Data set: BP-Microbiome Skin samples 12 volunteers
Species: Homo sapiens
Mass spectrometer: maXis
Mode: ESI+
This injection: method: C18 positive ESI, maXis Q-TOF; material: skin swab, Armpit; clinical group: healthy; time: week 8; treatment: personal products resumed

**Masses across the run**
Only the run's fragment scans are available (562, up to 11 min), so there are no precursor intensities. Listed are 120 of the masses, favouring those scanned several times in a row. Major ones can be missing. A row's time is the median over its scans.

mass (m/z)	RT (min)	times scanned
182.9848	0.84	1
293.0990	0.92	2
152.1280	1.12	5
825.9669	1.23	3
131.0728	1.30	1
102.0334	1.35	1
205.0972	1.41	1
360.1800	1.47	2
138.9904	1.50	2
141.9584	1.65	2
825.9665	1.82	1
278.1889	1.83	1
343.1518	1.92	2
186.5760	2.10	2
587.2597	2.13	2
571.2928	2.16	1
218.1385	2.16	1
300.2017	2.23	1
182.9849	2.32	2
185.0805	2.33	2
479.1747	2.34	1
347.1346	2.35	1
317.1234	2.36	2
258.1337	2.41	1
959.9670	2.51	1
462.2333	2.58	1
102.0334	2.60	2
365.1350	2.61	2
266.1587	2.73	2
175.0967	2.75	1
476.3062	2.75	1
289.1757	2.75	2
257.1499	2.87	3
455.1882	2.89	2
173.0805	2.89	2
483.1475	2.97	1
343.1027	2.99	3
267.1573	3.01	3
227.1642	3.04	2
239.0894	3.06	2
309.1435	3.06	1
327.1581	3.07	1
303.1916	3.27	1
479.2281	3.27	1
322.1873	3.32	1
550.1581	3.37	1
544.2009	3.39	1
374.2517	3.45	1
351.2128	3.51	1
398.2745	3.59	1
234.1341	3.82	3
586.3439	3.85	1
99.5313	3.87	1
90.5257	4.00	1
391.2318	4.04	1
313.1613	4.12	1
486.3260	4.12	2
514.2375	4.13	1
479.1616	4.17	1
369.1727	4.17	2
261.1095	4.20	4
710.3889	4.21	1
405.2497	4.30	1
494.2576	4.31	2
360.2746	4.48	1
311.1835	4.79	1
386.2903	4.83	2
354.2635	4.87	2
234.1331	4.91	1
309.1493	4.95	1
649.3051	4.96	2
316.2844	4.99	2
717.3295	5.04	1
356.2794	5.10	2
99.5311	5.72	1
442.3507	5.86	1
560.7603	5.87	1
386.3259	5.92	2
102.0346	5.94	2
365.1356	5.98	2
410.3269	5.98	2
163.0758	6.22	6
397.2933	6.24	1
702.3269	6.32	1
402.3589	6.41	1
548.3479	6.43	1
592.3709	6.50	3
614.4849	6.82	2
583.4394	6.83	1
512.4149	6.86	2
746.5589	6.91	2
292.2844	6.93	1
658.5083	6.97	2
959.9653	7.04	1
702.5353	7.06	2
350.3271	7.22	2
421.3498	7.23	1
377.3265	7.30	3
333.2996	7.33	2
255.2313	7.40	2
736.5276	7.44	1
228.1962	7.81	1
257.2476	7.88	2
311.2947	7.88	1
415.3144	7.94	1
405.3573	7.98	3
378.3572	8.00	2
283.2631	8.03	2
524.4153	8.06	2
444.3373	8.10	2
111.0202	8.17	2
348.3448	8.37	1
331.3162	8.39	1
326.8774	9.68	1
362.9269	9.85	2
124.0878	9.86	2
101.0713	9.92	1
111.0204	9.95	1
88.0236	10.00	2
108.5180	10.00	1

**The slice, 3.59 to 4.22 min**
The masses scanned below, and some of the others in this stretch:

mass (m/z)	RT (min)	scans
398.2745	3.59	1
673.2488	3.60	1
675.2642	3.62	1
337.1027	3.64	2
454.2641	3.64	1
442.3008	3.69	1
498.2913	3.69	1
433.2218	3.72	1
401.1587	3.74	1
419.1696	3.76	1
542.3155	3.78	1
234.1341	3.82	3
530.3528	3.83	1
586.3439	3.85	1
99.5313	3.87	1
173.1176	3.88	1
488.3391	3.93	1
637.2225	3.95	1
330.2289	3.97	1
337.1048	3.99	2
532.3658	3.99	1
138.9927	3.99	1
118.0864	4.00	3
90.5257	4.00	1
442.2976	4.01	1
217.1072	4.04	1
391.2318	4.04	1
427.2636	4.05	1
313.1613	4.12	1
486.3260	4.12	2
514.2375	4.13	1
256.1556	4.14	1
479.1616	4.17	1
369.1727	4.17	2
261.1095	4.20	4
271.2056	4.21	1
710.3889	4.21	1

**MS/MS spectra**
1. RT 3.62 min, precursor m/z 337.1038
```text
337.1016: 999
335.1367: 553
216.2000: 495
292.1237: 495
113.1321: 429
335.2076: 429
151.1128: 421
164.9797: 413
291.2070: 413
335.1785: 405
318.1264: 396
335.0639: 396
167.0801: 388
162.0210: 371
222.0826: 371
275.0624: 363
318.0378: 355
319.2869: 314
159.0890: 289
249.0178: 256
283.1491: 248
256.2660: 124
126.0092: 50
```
Ion formula probably C18H18NaO5+. Another ion of the same compound would help confirm this. Much of the strong signal is not assigned to this ion.

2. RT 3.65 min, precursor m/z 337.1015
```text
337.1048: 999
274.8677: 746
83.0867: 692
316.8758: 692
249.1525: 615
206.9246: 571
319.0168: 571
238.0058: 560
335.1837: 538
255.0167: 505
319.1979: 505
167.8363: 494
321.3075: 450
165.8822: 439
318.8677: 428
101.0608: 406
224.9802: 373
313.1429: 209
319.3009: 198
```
Ion formula probably C18H18NaO5+. Another ion of the same compound would help confirm this. Much of the strong signal is not assigned to this ion.

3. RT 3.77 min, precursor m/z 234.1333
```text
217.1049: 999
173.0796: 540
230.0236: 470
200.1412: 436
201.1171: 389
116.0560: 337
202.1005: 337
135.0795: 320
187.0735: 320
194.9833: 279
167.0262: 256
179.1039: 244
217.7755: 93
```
Composition C10H20NO5+; not identified further. A better scan would help confirm this. Much of the strong signal is not assigned to this ion.

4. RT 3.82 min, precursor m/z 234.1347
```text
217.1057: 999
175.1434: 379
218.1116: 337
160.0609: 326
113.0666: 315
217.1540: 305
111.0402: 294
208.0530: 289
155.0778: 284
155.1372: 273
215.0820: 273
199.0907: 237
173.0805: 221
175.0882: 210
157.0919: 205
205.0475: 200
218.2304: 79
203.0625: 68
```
Composition C10H20NO5+; not identified further. A better scan would help confirm this. Much of the strong signal is not assigned to this ion.

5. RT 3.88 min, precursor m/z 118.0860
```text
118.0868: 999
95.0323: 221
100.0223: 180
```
Composition C5H12NO2+; not identified further.

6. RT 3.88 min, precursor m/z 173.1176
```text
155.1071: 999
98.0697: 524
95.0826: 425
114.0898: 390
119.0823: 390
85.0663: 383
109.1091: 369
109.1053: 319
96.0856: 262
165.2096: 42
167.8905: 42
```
Likely formula C9H16O3 ([M+H]+, ion C9H17O3+). Much of the strong signal is not assigned to this ion.

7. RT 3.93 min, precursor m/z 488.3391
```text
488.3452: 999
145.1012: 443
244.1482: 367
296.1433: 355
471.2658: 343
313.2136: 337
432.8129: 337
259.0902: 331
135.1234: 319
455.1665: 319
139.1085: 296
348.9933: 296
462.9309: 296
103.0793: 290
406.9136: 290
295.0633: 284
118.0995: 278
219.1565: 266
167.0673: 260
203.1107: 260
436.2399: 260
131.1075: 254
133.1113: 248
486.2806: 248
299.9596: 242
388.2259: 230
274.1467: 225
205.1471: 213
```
Low-mass fragments fit 145.1012 C11H13+, 131.1075 C7H15O2+.

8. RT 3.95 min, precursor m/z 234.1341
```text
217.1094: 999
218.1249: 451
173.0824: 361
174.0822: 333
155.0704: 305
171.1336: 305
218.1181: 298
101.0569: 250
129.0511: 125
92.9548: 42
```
Composition C10H20NO5+; not identified further. A better scan would help confirm this.

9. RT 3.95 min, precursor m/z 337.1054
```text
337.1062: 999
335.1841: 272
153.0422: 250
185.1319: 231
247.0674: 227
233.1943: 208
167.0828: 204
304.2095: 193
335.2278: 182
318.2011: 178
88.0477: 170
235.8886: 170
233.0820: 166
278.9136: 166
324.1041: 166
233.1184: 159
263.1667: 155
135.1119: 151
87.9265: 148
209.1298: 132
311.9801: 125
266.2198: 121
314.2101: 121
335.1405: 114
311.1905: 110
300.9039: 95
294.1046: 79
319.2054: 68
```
Ion formula probably C18H18NaO5+. Another ion of the same compound would help confirm this. Much of the strong signal is not assigned to this ion.

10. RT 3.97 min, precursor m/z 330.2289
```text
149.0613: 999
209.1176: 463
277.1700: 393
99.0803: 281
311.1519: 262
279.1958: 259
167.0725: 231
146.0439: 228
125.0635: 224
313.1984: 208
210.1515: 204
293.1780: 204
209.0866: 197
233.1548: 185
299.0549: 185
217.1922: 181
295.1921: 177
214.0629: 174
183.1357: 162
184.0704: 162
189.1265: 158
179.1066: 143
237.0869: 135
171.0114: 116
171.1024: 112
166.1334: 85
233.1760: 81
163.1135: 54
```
Ion formula probably C17H32NO5+. A better scan would help confirm this. Much of the strong signal is not assigned to this ion.

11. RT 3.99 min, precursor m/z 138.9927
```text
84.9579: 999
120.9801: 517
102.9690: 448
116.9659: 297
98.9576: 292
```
Reads as calcium adduct ion (CaCH7O5+).

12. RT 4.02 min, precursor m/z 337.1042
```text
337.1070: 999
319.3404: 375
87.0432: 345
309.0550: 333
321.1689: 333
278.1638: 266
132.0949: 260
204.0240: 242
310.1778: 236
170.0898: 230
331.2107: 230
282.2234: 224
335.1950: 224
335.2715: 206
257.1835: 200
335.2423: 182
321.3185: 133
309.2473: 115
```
Ion formula probably C18H18NaO5+. Another ion of the same compound would help confirm this. Much of the strong signal is not assigned to this ion.

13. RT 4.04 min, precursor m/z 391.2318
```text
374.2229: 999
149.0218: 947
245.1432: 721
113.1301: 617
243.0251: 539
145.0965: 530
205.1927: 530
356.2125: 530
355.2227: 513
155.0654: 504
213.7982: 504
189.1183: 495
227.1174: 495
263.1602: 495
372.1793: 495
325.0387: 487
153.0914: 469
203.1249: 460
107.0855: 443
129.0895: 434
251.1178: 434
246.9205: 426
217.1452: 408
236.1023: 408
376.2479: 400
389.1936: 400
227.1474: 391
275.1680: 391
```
Ion formula probably C20H33F2O5+. A better scan would help confirm this. Much of the strong signal is not assigned to this ion.

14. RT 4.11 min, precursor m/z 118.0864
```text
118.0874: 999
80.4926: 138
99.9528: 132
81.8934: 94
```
Ion formula probably C5H12NO2+. A better scan would help confirm this.

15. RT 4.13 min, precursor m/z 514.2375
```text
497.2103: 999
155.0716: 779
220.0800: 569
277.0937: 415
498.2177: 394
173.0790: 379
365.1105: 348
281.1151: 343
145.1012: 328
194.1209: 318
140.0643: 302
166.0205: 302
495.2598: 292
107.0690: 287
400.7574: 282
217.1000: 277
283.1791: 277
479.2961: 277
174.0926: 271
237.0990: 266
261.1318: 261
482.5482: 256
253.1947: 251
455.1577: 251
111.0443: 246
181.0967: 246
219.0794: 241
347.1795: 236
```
Losses from the precursor: NH3 to 497.2103. Low-mass fragments fit 145.1012 C11H13+, 107.0690 C4H11O3+. Formula candidates: C27H36N3O5S+ 0.28.

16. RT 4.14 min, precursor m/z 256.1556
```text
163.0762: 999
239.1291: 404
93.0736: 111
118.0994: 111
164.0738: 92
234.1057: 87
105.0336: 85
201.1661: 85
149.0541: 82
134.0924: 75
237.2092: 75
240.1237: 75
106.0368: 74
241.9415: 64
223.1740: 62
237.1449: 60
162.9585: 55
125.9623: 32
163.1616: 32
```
Likely formula C13H18O4 ([M+NH4]+, ion C13H22NO4+). A better scan would help confirm this.
Peaks:
m/z 105.0336 C7H5O+
m/z 163.0762 C10H11O2+
m/z 239.1291 C13H19O4+ loss of NH3
m/z 240.1237 C12H18NO4+ loss of CH4

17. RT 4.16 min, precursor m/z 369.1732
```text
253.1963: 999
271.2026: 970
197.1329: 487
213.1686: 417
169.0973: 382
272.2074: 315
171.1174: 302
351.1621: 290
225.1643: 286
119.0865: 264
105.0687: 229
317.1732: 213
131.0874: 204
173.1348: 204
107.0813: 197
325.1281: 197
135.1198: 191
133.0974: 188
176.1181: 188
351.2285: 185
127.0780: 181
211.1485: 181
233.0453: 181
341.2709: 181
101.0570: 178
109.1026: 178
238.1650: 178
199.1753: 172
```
Tentatively dehydroepiandrosterone sulfate, CC12CCC3C(CC=C4CC(OS(=O)(=O)O)CCC43C)C1CCC2=O or a related isomer (C19H28O5S, [M+H]+). Much of the strong signal is not assigned to this ion.

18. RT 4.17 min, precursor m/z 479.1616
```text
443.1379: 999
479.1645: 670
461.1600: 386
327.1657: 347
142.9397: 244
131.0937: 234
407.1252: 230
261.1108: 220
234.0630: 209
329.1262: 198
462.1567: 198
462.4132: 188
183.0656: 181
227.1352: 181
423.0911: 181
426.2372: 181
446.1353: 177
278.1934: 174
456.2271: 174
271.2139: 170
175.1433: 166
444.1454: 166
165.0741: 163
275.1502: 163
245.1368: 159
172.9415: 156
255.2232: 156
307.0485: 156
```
Losses from the precursor: 2 H2O to 443.1379.

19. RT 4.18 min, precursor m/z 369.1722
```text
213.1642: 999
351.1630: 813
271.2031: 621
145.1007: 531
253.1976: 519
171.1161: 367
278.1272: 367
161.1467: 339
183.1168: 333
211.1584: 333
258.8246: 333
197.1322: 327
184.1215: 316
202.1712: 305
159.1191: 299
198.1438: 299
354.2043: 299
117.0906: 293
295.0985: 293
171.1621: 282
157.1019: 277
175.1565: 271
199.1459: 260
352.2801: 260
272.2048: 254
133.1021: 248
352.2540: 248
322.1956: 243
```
Tentatively dehydroepiandrosterone sulfate, CC12CCC3C(CC=C4CC(OS(=O)(=O)O)CCC43C)C1CCC2=O or a related isomer (C19H28O5S, [M+H]+).
Structure candidates for C19H28O5S [M+H]+, most likely first:
dehydroepiandrosterone sulfate, CC12CCC3C(CC=C4CC(OS(=O)(=O)O)CCC43C)C1CCC2=O: 0.25
CC1CC2C(CC=C3CC(OS(=O)(=O)O)CCC32C)C2CCC(=O)C12: 0.10
other: 0.65
Peaks:
m/z 117.0906 C6H13O2+
m/z 133.1021 C10H13+
m/z 145.1007 C11H13+
m/z 157.1019 C12H13+
m/z 159.1191 C9H19S+
m/z 171.1161 C13H15+ loss of C6H14O5S
m/z 183.1168 C14H15+
m/z 197.1322 C15H17+
m/z 213.1642 C16H21+ loss of C3H8O5S
m/z 253.1976 C16H29S+ loss of C3O5
m/z 271.2031 C19H27O+ loss of H2O4S
m/z 295.0985 C15H19O4S+ loss of C4H10O
m/z 351.1630 C19H27O4S+ loss of H2O

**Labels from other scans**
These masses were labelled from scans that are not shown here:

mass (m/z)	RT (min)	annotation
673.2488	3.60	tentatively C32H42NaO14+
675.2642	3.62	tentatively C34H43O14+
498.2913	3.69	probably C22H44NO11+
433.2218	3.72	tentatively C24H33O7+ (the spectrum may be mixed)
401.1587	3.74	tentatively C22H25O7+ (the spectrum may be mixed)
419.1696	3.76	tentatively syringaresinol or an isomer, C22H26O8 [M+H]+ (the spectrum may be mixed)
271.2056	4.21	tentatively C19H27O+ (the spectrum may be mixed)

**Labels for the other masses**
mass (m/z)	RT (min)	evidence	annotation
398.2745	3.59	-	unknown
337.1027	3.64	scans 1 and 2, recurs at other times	tentatively C18H18NaO5+ (the spectrum may be mixed) (perhaps background, or a peak's tail)
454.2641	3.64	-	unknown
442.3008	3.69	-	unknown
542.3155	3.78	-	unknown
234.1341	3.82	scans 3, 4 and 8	probably C10H20NO5+ (the spectrum may be mixed)
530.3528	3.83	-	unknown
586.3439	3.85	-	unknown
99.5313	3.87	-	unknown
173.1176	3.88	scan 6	probably C9H16O3 [M+H]+ (the spectrum may be mixed)
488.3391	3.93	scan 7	unknown
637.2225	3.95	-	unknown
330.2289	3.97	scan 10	tentatively C17H32NO5+ (the spectrum may be mixed)
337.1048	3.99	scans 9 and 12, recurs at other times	tentatively C18H18NaO5+ (the spectrum may be mixed) (perhaps background, or a peak's tail)
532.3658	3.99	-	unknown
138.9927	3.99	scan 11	probably a calcium adduct ion
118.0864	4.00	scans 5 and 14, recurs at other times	probably C5H12NO2+ (perhaps background, or a peak's tail)
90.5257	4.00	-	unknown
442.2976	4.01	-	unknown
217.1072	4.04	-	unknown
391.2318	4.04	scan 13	tentatively C20H33F2O5+ (the spectrum may be mixed)
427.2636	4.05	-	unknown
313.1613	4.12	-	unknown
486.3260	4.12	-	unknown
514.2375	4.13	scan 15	unknown
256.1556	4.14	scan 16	probably C13H18O4 [M+NH4]+
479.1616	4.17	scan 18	unknown
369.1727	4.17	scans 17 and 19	tentatively dehydroepiandrosterone sulfate or an isomer, C19H28O5S [M+H]+ (the spectrum may be mixed)
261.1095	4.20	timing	probably [M+Na]+ of the molecule that gives 256.1556 (C13H18O4)
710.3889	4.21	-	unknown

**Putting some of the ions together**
- At 4.14 min, 2 masses probably come from one molecule, C13H18O4: 256.1556 [M+NH4]+ and 261.1095 [M+Na]+.